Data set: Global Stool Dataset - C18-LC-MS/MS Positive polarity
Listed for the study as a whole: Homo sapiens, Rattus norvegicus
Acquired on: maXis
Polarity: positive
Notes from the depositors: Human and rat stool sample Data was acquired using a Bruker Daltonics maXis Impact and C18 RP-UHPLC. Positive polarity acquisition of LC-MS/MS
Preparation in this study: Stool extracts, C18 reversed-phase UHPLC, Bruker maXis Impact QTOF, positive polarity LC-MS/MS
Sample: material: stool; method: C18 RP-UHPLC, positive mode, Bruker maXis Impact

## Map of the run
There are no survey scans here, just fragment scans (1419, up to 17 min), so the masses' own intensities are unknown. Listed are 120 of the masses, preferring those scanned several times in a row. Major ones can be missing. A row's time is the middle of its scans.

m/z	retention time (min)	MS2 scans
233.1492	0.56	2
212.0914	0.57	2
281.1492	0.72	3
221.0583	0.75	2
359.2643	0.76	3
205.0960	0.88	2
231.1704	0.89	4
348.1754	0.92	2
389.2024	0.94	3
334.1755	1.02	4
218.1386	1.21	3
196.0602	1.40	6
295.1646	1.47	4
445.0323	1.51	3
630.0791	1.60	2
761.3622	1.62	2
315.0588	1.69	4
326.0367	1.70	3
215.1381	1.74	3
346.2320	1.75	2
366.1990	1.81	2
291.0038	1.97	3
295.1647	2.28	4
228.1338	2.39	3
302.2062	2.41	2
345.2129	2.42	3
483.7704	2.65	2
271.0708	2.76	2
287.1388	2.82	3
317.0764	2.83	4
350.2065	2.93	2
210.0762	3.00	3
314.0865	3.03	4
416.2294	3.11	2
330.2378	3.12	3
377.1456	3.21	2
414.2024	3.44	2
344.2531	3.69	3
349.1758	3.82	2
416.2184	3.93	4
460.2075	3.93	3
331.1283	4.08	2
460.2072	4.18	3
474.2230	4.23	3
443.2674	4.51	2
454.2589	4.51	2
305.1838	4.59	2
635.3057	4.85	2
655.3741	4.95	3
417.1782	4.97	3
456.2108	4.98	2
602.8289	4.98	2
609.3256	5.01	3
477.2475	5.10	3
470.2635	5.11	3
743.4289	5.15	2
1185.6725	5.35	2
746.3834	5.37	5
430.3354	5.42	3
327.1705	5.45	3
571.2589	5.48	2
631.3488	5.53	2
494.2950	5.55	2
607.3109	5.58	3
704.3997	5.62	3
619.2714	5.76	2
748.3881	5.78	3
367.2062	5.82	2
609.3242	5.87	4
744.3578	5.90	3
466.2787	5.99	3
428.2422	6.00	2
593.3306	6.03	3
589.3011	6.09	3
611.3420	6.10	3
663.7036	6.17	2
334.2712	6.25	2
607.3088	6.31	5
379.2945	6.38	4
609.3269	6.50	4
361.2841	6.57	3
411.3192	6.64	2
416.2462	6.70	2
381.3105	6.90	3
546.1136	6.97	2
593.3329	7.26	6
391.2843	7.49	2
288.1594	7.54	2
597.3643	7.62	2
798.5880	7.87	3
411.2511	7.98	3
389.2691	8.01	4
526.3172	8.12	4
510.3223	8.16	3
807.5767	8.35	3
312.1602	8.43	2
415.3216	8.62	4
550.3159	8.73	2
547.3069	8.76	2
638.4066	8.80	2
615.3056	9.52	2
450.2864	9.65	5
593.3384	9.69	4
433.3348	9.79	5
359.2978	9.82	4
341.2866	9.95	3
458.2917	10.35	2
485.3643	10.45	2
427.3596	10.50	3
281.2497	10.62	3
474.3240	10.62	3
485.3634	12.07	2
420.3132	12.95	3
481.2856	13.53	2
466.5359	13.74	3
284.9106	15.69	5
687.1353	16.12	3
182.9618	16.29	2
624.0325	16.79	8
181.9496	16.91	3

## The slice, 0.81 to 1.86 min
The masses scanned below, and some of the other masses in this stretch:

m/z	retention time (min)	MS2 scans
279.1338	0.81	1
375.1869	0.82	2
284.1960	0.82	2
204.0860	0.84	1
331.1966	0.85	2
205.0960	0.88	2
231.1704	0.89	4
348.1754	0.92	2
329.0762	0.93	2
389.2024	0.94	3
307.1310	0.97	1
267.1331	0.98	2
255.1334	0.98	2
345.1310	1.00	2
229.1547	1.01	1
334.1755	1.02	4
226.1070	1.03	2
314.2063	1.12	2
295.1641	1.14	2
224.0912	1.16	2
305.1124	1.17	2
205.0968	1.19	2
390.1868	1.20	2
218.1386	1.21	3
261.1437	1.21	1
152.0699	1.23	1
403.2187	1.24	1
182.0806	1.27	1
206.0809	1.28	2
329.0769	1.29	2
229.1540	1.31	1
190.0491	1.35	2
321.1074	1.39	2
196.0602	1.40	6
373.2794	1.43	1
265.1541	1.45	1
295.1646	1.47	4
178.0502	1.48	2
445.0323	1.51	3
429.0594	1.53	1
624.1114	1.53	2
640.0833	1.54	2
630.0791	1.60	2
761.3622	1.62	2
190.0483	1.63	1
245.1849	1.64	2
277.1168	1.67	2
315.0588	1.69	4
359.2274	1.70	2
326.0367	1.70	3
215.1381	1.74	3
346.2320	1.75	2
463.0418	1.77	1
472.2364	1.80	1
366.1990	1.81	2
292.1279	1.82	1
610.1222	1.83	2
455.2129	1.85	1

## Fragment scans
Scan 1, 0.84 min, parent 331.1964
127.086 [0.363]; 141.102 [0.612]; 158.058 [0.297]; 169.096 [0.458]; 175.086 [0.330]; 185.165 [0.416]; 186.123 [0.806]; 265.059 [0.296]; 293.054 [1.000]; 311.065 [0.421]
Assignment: Unassigned.

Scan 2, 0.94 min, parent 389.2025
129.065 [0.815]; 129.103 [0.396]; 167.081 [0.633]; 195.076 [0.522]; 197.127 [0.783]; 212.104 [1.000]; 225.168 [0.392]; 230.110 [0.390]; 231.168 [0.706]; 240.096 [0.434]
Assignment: Ion C16H29N4O7+, likely [M+H]+ of C16H28N4O7; structure open. This scan alone may not settle the call.
Annotated peaks: 129.065 = C5H9N2O2+; 129.103 = C6H13N2O+; 167.081 = C8H11N2O2+; 195.076 = C9H11N2O3+; 197.127 = C10H17N2O2+; 212.104 = C9H14N3O3+; 225.168 = C11H21N4O+; 230.110 = C9H16N3O4+; 231.168 = C11H23N2O3+; 240.096 = C10H14N3O4+

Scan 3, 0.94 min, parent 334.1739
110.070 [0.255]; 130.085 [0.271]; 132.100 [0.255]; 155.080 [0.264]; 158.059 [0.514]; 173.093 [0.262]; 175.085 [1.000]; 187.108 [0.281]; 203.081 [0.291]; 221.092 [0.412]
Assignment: Tentative composition C15H25N3NaO4+. This ion alone may not settle the call.
Annotated peaks: 130.085 = C6H12NO2+; 132.100 = C6H14NO2+; 158.059 = C10H8NO+

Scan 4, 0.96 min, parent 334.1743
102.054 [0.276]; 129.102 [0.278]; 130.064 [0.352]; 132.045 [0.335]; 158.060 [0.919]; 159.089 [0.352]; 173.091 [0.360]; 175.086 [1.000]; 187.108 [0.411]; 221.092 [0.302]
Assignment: Ranked ion formulas (unconfirmed): C17H24N3O4+, score 0.08. Fragments with one fitting formula: 102.054 C4H8NO2+.

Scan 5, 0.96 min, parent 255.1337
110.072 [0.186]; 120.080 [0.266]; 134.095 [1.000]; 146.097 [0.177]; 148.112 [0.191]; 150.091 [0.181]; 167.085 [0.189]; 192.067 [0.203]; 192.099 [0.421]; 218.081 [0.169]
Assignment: Tentative composition C12H19N2O4+. This scan alone may not settle the call.
Annotated peaks: 120.080 = C8H10N+; 134.095 = C9H12N+; 146.097 = C10H12N+; 148.112 = C10H14N+; 150.091 = C9H12NO+; 192.067 = C10H10NO3+; 192.099 = C11H14NO2+ (loss of CH5NO2)

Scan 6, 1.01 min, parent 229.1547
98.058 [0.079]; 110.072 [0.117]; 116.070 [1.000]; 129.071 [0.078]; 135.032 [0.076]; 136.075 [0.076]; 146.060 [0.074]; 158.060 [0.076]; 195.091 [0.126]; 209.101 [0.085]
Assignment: Ion C11H21N2O3+, likely [M+H]+ of C11H20N2O3; structure open. This scan alone may not settle the call.
Annotated peaks: 98.058 = C5H8NO+; 116.070 = C5H10NO2+; 129.071 = C10H9+; 136.075 = C8H10NO+

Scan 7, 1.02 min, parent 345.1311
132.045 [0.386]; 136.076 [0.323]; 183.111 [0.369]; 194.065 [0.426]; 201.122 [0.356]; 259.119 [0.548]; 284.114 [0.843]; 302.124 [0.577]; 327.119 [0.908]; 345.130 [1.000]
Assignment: Ranked ion formulas (unconfirmed): C14H21N2O8+, score 0.33. Mass differences fit H2O to 327.119, HNCO to 302.124.

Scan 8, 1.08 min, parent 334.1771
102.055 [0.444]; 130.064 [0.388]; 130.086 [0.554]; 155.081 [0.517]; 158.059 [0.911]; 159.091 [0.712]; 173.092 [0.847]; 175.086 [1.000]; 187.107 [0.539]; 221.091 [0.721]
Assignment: Ranked ion formulas (unconfirmed): C17H24N3O4+, score 0.20. Fragments with one fitting formula: 102.055 C4H8NO2+.

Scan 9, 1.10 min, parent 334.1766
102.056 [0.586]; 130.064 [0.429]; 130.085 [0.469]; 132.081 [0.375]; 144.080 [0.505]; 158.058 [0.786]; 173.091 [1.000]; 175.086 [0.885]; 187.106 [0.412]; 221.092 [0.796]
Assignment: Ranked ion formulas (unconfirmed): C17H24N3O4+, score 0.36. Fragments with one fitting formula: 102.056 C4H8NO2+.

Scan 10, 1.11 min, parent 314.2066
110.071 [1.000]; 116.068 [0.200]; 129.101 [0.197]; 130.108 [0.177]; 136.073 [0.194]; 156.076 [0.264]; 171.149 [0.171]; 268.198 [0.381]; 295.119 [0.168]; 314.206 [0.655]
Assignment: Tentative composition C15H28N3O4+. This scan alone may not settle the call.
Annotated peaks: 110.071 = C5H8N3+; 129.101 = C6H13N2O+; 156.076 = C6H10N3O2+; 171.149 = C9H19N2O+; 314.206 = precursor

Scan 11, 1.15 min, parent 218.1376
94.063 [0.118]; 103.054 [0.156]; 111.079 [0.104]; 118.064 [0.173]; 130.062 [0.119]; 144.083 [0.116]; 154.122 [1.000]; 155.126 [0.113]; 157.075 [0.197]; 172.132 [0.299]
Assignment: Tentative composition C10H20NO4+.
Annotated peaks: 94.063 = C6H8N+; 103.054 = C8H7+; 111.079 = C7H11O+; 118.064 = C8H8N+; 154.122 = C9H16NO+ (loss of CH2O2 + H2O); 172.132 = C9H18NO2+ (loss of CH2O2)

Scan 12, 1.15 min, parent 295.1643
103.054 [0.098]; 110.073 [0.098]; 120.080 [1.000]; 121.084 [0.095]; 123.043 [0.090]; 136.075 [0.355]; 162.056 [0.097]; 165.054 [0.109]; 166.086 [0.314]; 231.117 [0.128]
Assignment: Tentative composition C15H23N2O4+.
Annotated peaks: 103.054 = C8H7+; 120.080 = C8H10N+; 123.043 = C7H7O2+; 136.075 = C8H10NO+; 162.056 = C9H8NO2+; 165.054 = C9H9O3+; 166.086 = C9H12NO2+
Chance of each structure for C15H22N2O4 [M+H]+: H-Leu-Tyr-OH, CC(C)CC(N)C(=O)NC(Cc1ccc(O)cc1)C(=O)O: 0.07; 2-(6-aminohexanoylamino)-3-(4-hydroxyphenyl)propanoic acid, NCCCCCC(=O)NC(Cc1ccc(O)cc1)C(=O)O: 0.06; something else: 0.87

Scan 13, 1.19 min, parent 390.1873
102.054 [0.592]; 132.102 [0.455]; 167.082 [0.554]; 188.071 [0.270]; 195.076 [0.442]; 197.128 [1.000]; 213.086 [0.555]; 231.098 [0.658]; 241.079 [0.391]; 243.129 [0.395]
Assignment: Tentative composition C16H28N3O8+.
Annotated peaks: 102.054 = C4H8NO2+; 132.102 = C6H14NO2+; 167.082 = C8H11N2O2+; 188.071 = C11H10NO2+; 195.076 = C9H11N2O3+; 197.128 = C10H17N2O2+; 213.086 = C9H13N2O4+; 231.098 = C9H15N2O5+; 241.079 = C10H13N2O5+
Chance of each structure for C16H27N3O8 [M+H]+: Glu-Glu-Leu, CC(C)CC(NC(=O)C(CCC(=O)O)NC(=O)C(N)CCC(=O)O)C(=O)O: 0.22; Glu-Glu-Ile, CCC(C)C(NC(=O)C(CCC(=O)O)NC(=O)C(N)CCC(=O)O)C(=O)O: 0.10; something else: 0.68

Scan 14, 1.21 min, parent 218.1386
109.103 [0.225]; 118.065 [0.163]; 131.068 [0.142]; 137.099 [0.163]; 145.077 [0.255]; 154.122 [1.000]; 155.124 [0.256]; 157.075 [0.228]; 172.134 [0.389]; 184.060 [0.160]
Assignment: Ion formula C10H20NO4+; adduct and structure open.
Annotated peaks: 109.103 = C8H13+; 118.065 = C8H8N+; 154.122 = C9H16NO+ (loss of CH2O2 + H2O); 172.134 = C9H18NO2+ (loss of CH2O2)

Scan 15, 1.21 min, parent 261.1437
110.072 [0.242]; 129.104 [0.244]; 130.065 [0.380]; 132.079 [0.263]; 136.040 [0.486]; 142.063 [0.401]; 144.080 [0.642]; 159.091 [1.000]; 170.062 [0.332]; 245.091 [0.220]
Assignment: No confident match or formula.

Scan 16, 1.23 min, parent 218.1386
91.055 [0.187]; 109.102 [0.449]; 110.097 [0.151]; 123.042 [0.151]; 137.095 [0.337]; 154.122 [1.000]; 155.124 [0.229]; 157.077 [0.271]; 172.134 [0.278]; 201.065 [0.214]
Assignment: Ion formula C10H20NO4+; adduct and structure open.
Annotated peaks: 91.055 = C7H7+; 109.102 = C8H13+; 110.097 = C7H12N+; 123.042 = C7H7O2+; 137.095 = C9H13O+; 154.122 = C9H16NO+ (loss of CH2O2 + H2O); 172.134 = C9H18NO2+ (loss of CH2O2)

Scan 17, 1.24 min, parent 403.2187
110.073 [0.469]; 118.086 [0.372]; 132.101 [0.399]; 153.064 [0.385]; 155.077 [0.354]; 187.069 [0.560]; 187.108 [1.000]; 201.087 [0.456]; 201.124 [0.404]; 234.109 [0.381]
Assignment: Fragments with one fitting formula: 118.086 C5H12NO2+.

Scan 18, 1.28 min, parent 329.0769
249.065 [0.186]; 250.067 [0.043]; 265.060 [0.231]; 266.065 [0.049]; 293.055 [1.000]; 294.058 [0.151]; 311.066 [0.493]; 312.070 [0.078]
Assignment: Ion C16H13N2O6+, likely [M+H]+ of C16H12N2O6; structure open.
Annotated peaks: 249.065 = C15H9N2O2+ (loss of CH4O4); 265.060 = C15H9N2O3+ (loss of CH2O2 + H2O); 293.055 = C16H9N2O4+ (loss of 2 H2O); 311.066 = C16H11N2O5+ (loss of H2O)
Chance of each structure for C16H12N2O6 [M+H]+: Actinocin, Cc1c2oc3c(C)ccc(C(=O)O)c3nc-2c(C(=O)O)c(N)c1=O: 0.11; something else: 0.89

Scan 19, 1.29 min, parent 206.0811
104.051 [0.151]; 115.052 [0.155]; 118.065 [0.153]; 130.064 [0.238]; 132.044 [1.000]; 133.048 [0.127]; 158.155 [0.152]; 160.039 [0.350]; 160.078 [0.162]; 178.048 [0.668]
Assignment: Ion C11H12NO3+, likely [M+H]+ of C11H11NO3; structure open.
Annotated peaks: 104.051 = C7H6N+; 118.065 = C8H8N+ (loss of C3H4O3); 130.064 = C9H8N+ (loss of C2H4O3); 132.044 = C8H6NO+ (loss of C3H6O2); 160.039 = C9H6NO2+ (loss of C2H6O); 178.048 = C9H8NO3+ (loss of C2H4)

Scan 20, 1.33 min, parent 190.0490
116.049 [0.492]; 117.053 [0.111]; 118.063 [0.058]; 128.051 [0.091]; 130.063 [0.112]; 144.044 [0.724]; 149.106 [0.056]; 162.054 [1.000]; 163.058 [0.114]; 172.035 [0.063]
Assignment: [M+H]+ of C10H7NO3, probably Kynurenic acid, O=C(O)c1cc(=O)c2ccccc2[nH]1. Class: Quinolines and derivatives. This scan alone may not settle the call.
Annotated peaks: 116.049 = C8H6N+ (loss of C2H2O3); 118.063 = C8H8N+ (loss of C2O3); 144.044 = C9H6NO+ (loss of CH2O2); 162.054 = C9H8NO2+ (loss of CO)
Chance of each structure for C10H7NO3 [M+H]+: Kynurenic acid, O=C(O)c1cc(=O)c2ccccc2[nH]1: 0.83; something else: 0.17

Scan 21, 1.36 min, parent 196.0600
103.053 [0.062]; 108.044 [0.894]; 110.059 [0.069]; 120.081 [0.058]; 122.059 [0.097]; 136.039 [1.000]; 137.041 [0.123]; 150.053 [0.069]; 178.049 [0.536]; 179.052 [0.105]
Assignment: C9H9NO4, [M+H]+: N-Acetyl Mesalazine or an isomer (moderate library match). CC(=O)Nc1ccc(O)c(C(=O)O)c1. Class: Benzene and substituted derivatives.
Annotated peaks: 108.044 = C6H6NO+ (loss of C3H4O3); 110.059 = C6H8NO+ (loss of C3H2O3); 136.039 = C7H6NO2+ (loss of C2H4O2); 150.053 = C8H8NO2+ (loss of CH2O2); 178.049 = C9H8NO3+ (loss of H2O)

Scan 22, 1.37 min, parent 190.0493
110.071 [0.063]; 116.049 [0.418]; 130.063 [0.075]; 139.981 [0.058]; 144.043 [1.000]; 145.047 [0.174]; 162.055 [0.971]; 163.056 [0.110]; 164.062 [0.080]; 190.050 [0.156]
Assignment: [M+H]+ of C10H7NO3, probably Kynurenic acid, O=C(O)c1cc(=O)c2ccccc2[nH]1. Class: Quinolines and derivatives.
Annotated peaks: 116.049 = C8H6N+ (loss of C2H2O3); 144.043 = C9H6NO+ (loss of CH2O2); 162.055 = C9H8NO2+ (loss of CO); 190.050 = precursor
Chance of each structure for C10H7NO3 [M+H]+: Kynurenic acid, O=C(O)c1cc(=O)c2ccccc2[nH]1: 0.73; something else: 0.27

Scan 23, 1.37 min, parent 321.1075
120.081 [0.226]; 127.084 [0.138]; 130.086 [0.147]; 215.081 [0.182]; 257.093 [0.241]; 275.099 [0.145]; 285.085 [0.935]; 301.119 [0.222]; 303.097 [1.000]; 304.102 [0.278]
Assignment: Tentative composition C15H17N2O6+.
Annotated peaks: 120.081 = C8H10N+; 130.086 = C6H12NO2+; 215.081 = C12H11N2O2+; 257.093 = C14H13N2O3+ (loss of CH2O2 + H2O); 275.099 = C14H15N2O4+ (loss of CH2O2); 285.085 = C15H13N2O4+ (loss of 2 H2O); 303.097 = C15H15N2O5+ (loss of H2O)

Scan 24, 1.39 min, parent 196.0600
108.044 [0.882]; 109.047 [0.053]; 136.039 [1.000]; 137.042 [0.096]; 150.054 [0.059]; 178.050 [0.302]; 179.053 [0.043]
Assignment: [M+H]+ of C9H9NO4. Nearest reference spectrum N-Acetyl Mesalazine, CC(=O)Nc1ccc(O)c(C(=O)O)c1; the fit is partial, so an isomer is as likely. Belongs to Benzenoids > Benzene and substituted derivatives.
Annotated peaks: 108.044 = C6H6NO+ (loss of C3H4O3); 136.039 = C7H6NO2+ (loss of C2H4O2); 150.054 = C8H8NO2+ (loss of CH2O2); 178.050 = C9H8NO3+ (loss of H2O)

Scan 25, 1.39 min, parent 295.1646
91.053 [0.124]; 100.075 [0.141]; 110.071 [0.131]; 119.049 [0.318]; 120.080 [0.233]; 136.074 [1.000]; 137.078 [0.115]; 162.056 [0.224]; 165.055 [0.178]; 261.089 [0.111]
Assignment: Tentative composition C15H23N2O4+. Class: Carboxylic acids and derivatives.
Annotated peaks: 91.053 = C7H7+; 100.075 = C5H10NO+; 119.049 = C8H7O+; 120.080 = C8H10N+; 136.074 = C8H10NO+; 162.056 = C9H8NO2+; 165.055 = C9H9O3+
Chance of each structure for C15H22N2O4 [M+H]+: 3-(4-hydroxyphenyl)-2-(pentylcarbamoylamino)propanoic acid, CCCCCNC(=O)NC(Cc1ccc(O)cc1)C(=O)O: 0.14; CCCC(C)NC(=O)NC(Cc1ccc(O)cc1)C(=O)O: 0.03; CCC(CC)NC(=O)NC(Cc1ccc(O)cc1)C(=O)O: 0.03; something else: 0.80

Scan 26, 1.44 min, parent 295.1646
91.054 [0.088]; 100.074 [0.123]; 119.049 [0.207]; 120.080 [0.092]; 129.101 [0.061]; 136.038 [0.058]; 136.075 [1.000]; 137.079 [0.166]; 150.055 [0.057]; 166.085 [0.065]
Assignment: [M+H]+ of C15H22N2O4; a weak lead is H-Tyr-Leu-OH, CC(C)CC(NC(=O)C(N)Cc1ccc(O)cc1)C(=O)O or something close to it. Class: Carboxylic acids and derivatives.
Annotated peaks: 91.054 = C7H7+; 100.074 = C5H10NO+; 119.049 = C8H7O+; 120.080 = C8H10N+; 129.101 = C6H13N2O+; 136.038 = C7H6NO2+; 136.075 = C8H10NO+; 150.055 = C8H8NO2+; 166.085 = C9H12NO2+
Chance of each structure for C15H22N2O4 [M+H]+: H-Tyr-Leu-OH, CC(C)CC(NC(=O)C(N)Cc1ccc(O)cc1)C(=O)O: 0.09; H-Leu-Tyr-OH, CC(C)CC(N)C(=O)NC(Cc1ccc(O)cc1)C(=O)O: 0.05; H-Tyr-Ile-OH, CCC(C)C(NC(=O)C(N)Cc1ccc(O)cc1)C(=O)O: 0.04; something else: 0.82

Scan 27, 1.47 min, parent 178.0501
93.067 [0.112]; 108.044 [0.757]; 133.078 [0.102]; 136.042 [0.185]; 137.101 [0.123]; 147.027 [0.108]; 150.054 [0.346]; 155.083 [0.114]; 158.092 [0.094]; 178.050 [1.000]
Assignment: Appears at about the same time as scan 21, and together they fit one molecule, C9H9NO4, as [M+H]+ there and [M+H-H2O]+ here. That would make the ion C9H8NO3+.

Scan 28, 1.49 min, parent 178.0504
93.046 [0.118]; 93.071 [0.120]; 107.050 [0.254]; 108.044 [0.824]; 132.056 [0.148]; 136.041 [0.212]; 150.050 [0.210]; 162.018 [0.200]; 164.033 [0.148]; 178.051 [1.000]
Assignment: Elutes with scan 21, and together they fit one molecule, C9H9NO4, as [M+H]+ there and [M+H-H2O]+ here. That would make the ion C9H8NO3+.

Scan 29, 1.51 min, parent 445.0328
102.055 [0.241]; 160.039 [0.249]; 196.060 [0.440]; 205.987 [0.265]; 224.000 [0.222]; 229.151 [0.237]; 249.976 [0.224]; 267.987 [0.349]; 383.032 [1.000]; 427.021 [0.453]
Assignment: Mass differences fit H2O to 427.021. Fragments with one fitting formula: 102.055 C4H8NO2+.

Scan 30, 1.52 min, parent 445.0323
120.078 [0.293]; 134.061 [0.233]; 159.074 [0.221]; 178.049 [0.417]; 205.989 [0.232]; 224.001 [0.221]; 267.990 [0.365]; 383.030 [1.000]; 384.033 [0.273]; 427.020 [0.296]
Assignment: Mass differences fit H2O to 427.020.

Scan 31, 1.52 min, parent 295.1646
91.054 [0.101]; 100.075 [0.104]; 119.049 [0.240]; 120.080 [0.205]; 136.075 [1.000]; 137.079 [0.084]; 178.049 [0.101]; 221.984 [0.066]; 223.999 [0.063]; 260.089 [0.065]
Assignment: Ion C15H23N2O4+, likely [M+H]+ of C15H22N2O4; structure open. Class: Carboxylic acids and derivatives.
Annotated peaks: 91.054 = C7H7+; 100.075 = C5H10NO+; 119.049 = C8H7O+; 120.080 = C8H10N+; 136.075 = C8H10NO+; 178.049 = C9H8NO3+
Chance of each structure for C15H22N2O4 [M+H]+: 2-(6-aminohexanoylamino)-3-(4-hydroxyphenyl)propanoic acid, NCCCCCC(=O)NC(Cc1ccc(O)cc1)C(=O)O: 0.10; H-Tyr-Leu-OH, CC(C)CC(NC(=O)C(N)Cc1ccc(O)cc1)C(=O)O: 0.03; something else: 0.87

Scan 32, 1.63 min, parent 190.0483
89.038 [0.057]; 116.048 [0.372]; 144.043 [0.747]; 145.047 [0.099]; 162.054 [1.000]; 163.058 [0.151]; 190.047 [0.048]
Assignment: [M+H]+ of C10H7NO3, probably Kynurenic acid, O=C(O)c1cc(=O)c2ccccc2[nH]1. Class: Quinolines and derivatives.
Annotated peaks: 89.038 = C7H5+; 116.048 = C8H6N+ (loss of C2H2O3); 144.043 = C9H6NO+ (loss of CH2O2); 162.054 = C9H8NO2+ (loss of CO)
Chance of each structure for C10H7NO3 [M+H]+: Kynurenic acid, O=C(O)c1cc(=O)c2ccccc2[nH]1: 0.77; 8-hydroxy-2-quinolinecarboxylic acid, O=C(O)c1ccc2cccc(O)c2n1: 0.05; something else: 0.18

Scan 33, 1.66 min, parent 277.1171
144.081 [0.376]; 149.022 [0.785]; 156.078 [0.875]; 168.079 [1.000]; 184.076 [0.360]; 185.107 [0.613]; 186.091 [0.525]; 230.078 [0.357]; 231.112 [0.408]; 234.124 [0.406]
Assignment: Ranked ion formulas (unconfirmed): C14H17N2O4+, score 0.88. Top candidate: [M+H]+ of C14H16N2O4. Under C14H17N2O4+: assigned product ions: 231.112 C13H15N2O2+, 230.078 C13H12NO3+, 186.091 C12H12NO+, 185.107 C12H13N2+, 184.076 C12H10NO+, 168.079 C12H10N+, 149.022 C8H5O3+, 144.081 C10H10N+. Mass differences fit CH2O2 to 231.112.

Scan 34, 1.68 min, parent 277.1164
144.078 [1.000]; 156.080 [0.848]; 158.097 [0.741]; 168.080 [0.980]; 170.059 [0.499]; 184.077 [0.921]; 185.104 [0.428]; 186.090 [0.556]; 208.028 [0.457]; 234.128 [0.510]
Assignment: Ranked ion formulas (unconfirmed): C14H17N2O4+, score 0.61. Top candidate: [M+H]+ of C14H16N2O4. Under C14H17N2O4+: assigned product ions: 186.090 C12H12NO+, 184.077 C12H10NO+, 170.059 C11H8NO+, 168.080 C12H10N+, 158.097 C11H12N+, 156.080 C11H10N+.

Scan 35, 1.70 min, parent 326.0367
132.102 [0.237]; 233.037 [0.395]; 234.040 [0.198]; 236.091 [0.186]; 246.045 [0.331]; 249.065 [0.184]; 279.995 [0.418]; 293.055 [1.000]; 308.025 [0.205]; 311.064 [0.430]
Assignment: [M+H]+ of C11H11N5O3S2, probably Urothion, CSc1c(C(O)CO)sc2nc3nc(N)[nH]c(=O)c3nc12.
Annotated peaks: 279.995 = C9H6N5O2S2+ (loss of C2H6O); 308.025 = C11H10N5O2S2+ (loss of H2O)
Chance of each structure for C11H11N5O3S2 [M+H]+: Urothion, CSc1c(C(O)CO)sc2nc3nc(N)[nH]c(=O)c3nc12: 0.70; something else: 0.30

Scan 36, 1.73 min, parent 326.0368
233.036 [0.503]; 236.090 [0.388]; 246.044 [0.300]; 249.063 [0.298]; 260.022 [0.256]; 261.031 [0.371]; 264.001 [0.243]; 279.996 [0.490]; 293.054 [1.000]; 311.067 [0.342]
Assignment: [M+H]+ of C11H11N5O3S2, probably Urothion, CSc1c(C(O)CO)sc2nc3nc(N)[nH]c(=O)c3nc12.
Annotated peaks: 246.044 = C10H8N5OS+ (loss of CH4O2S); 260.022 = C10H6N5O2S+; 264.001 = C9H6N5OS2+ (loss of C2H6O2); 279.996 = C9H6N5O2S2+ (loss of C2H6O)
Chance of each structure for C11H11N5O3S2 [M+H]+: Urothion, CSc1c(C(O)CO)sc2nc3nc(N)[nH]c(=O)c3nc12: 0.73; something else: 0.27

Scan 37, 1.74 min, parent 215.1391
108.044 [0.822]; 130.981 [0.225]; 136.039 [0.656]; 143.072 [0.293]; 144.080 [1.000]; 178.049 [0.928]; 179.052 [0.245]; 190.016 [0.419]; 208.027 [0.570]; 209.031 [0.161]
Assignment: Tentative composition C10H19N2O3+. This scan alone may not settle the call. Much of the strong signal is not assigned to this ion.

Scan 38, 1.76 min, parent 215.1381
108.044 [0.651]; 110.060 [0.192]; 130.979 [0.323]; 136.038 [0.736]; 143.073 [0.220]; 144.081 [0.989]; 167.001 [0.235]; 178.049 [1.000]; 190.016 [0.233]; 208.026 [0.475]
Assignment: Tentative composition C10H19N2O3+. This scan alone may not settle the call. Much of the strong signal is not assigned to this ion.

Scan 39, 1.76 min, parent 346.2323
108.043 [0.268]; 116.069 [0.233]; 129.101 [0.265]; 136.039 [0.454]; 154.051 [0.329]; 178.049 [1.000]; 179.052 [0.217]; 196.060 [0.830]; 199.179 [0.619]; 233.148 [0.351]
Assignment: Fragments with one fitting formula: 116.069 C5H10NO2+.

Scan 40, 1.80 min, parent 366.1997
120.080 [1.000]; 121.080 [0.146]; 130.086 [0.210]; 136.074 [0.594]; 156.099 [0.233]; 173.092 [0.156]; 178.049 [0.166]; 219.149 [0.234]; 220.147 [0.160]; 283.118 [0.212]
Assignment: Tentative composition C18H28N3O5+. The call may need more than this one scan.
Annotated peaks: 120.080 = C8H10N+; 130.086 = C6H12NO2+; 136.074 = C8H10NO+; 173.092 = C7H13N2O3+; 178.049 = C9H8NO3+; 219.149 = C13H19N2O+
Chance of each structure for C18H27N3O5 [M+H]+: Ser-Phe-Leu, CC(C)CC(NC(=O)C(Cc1ccccc1)NC(=O)C(N)CO)C(=O)O: 0.12; Ser-Phe-Ile, CCC(C)C(NC(=O)C(Cc1ccccc1)NC(=O)C(N)CO)C(=O)O: 0.08; something else: 0.80

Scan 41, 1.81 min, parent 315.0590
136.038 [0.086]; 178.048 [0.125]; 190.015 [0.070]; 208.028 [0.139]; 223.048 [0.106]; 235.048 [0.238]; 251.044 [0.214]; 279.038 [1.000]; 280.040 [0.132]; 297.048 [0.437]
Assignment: Ion C15H11N2O6+, likely [M+H]+ of C15H10N2O6; structure open. This scan alone may not settle the call.
Annotated peaks: 136.038 = C7H6NO2+; 178.048 = C9H8NO3+; 223.048 = C13H7N2O2+ (loss of C2H4O4); 297.048 = C15H9N2O5+ (loss of H2O)

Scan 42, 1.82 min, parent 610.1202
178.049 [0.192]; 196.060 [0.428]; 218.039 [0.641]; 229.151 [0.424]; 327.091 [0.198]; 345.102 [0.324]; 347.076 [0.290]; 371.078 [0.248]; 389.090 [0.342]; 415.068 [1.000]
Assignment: Ranked ion formulas (unconfirmed): C26H28NO14S+, score 0.20.

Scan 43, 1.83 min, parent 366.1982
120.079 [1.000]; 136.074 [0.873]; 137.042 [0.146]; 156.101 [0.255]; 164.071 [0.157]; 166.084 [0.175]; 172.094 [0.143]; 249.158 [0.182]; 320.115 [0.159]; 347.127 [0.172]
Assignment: Tentative composition C18H28N3O5+. The call may need more than this one scan.
Annotated peaks: 120.079 = C8H10N+; 136.074 = C8H10NO+; 156.101 = C8H14NO2+; 164.071 = C9H10NO2+; 166.084 = C9H12NO2+; 249.158 = C14H21N2O2+
Chance of each structure for C18H27N3O5 [M+H]+: Ser-Phe-Leu, CC(C)CC(NC(=O)C(Cc1ccccc1)NC(=O)C(N)CO)C(=O)O: 0.12; Ser-Phe-Ile, CCC(C)C(NC(=O)C(Cc1ccccc1)NC(=O)C(N)CO)C(=O)O: 0.08; something else: 0.80

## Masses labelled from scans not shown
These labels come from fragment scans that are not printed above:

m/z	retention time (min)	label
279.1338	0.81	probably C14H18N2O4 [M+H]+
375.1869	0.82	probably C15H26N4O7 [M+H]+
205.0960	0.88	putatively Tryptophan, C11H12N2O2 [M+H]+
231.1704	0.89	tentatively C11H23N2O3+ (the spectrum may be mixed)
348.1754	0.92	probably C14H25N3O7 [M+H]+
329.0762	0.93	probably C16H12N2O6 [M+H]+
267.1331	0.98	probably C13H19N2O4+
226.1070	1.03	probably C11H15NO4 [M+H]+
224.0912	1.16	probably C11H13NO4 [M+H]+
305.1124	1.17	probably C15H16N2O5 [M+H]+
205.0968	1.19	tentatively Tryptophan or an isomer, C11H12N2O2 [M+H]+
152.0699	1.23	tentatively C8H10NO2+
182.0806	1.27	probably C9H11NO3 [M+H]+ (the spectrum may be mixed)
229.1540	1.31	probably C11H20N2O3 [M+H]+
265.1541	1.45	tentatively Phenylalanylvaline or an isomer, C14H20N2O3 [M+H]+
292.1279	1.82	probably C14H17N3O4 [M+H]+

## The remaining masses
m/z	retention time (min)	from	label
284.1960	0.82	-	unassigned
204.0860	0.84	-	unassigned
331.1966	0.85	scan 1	unassigned
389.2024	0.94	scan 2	probably C16H28N4O7 [M+H]+
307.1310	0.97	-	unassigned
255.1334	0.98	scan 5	tentatively C12H19N2O4+
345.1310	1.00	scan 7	unassigned
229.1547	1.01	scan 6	probably C11H20N2O3 [M+H]+
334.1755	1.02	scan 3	tentatively C15H25N3NaO4+
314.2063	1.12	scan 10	tentatively C15H28N3O4+
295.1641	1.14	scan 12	tentatively C15H23N2O4+
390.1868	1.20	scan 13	tentatively C16H28N3O8+
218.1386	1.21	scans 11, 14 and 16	tentatively C10H20NO4+
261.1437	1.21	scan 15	unassigned
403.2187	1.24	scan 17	unassigned
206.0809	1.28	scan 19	probably C11H11NO3 [M+H]+
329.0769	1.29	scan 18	probably C16H12N2O6 [M+H]+
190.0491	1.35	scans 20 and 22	likely Kynurenic acid, C10H7NO3 [M+H]+
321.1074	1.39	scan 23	tentatively C15H17N2O6+
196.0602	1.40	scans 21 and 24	tentatively N-Acetyl Mesalazine or an isomer, C9H9NO4 [M+H]+
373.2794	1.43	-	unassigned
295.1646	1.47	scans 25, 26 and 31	tentatively H-Tyr-Leu-OH or an isomer, C15H22N2O4 [M+H]+
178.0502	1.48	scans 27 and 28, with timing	probably [M+H-H2O]+ of the molecule that gives 196.0602 (tentatively N-Acetyl Mesalazine or an isomer)
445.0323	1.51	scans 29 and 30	unassigned
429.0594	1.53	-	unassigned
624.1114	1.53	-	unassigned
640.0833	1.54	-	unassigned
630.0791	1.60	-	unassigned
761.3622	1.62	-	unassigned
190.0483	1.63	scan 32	likely Kynurenic acid, C10H7NO3 [M+H]+
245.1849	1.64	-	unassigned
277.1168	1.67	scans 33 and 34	unassigned
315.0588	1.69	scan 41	probably C15H10N2O6 [M+H]+
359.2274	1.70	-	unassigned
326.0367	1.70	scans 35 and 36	likely Urothion, C11H11N5O3S2 [M+H]+
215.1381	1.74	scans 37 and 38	tentatively C10H19N2O3+ (the spectrum may be mixed)
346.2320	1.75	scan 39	unassigned
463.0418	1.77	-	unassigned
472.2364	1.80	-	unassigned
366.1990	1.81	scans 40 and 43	tentatively C18H28N3O5+
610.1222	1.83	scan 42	unassigned
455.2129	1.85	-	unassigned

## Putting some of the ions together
- At 1.40 min, 2 masses probably come from one molecule, tentatively N-Acetyl Mesalazine or an isomer (C9H9NO4): 196.0602 [M+H]+ and 178.0502 [M+H-H2O]+.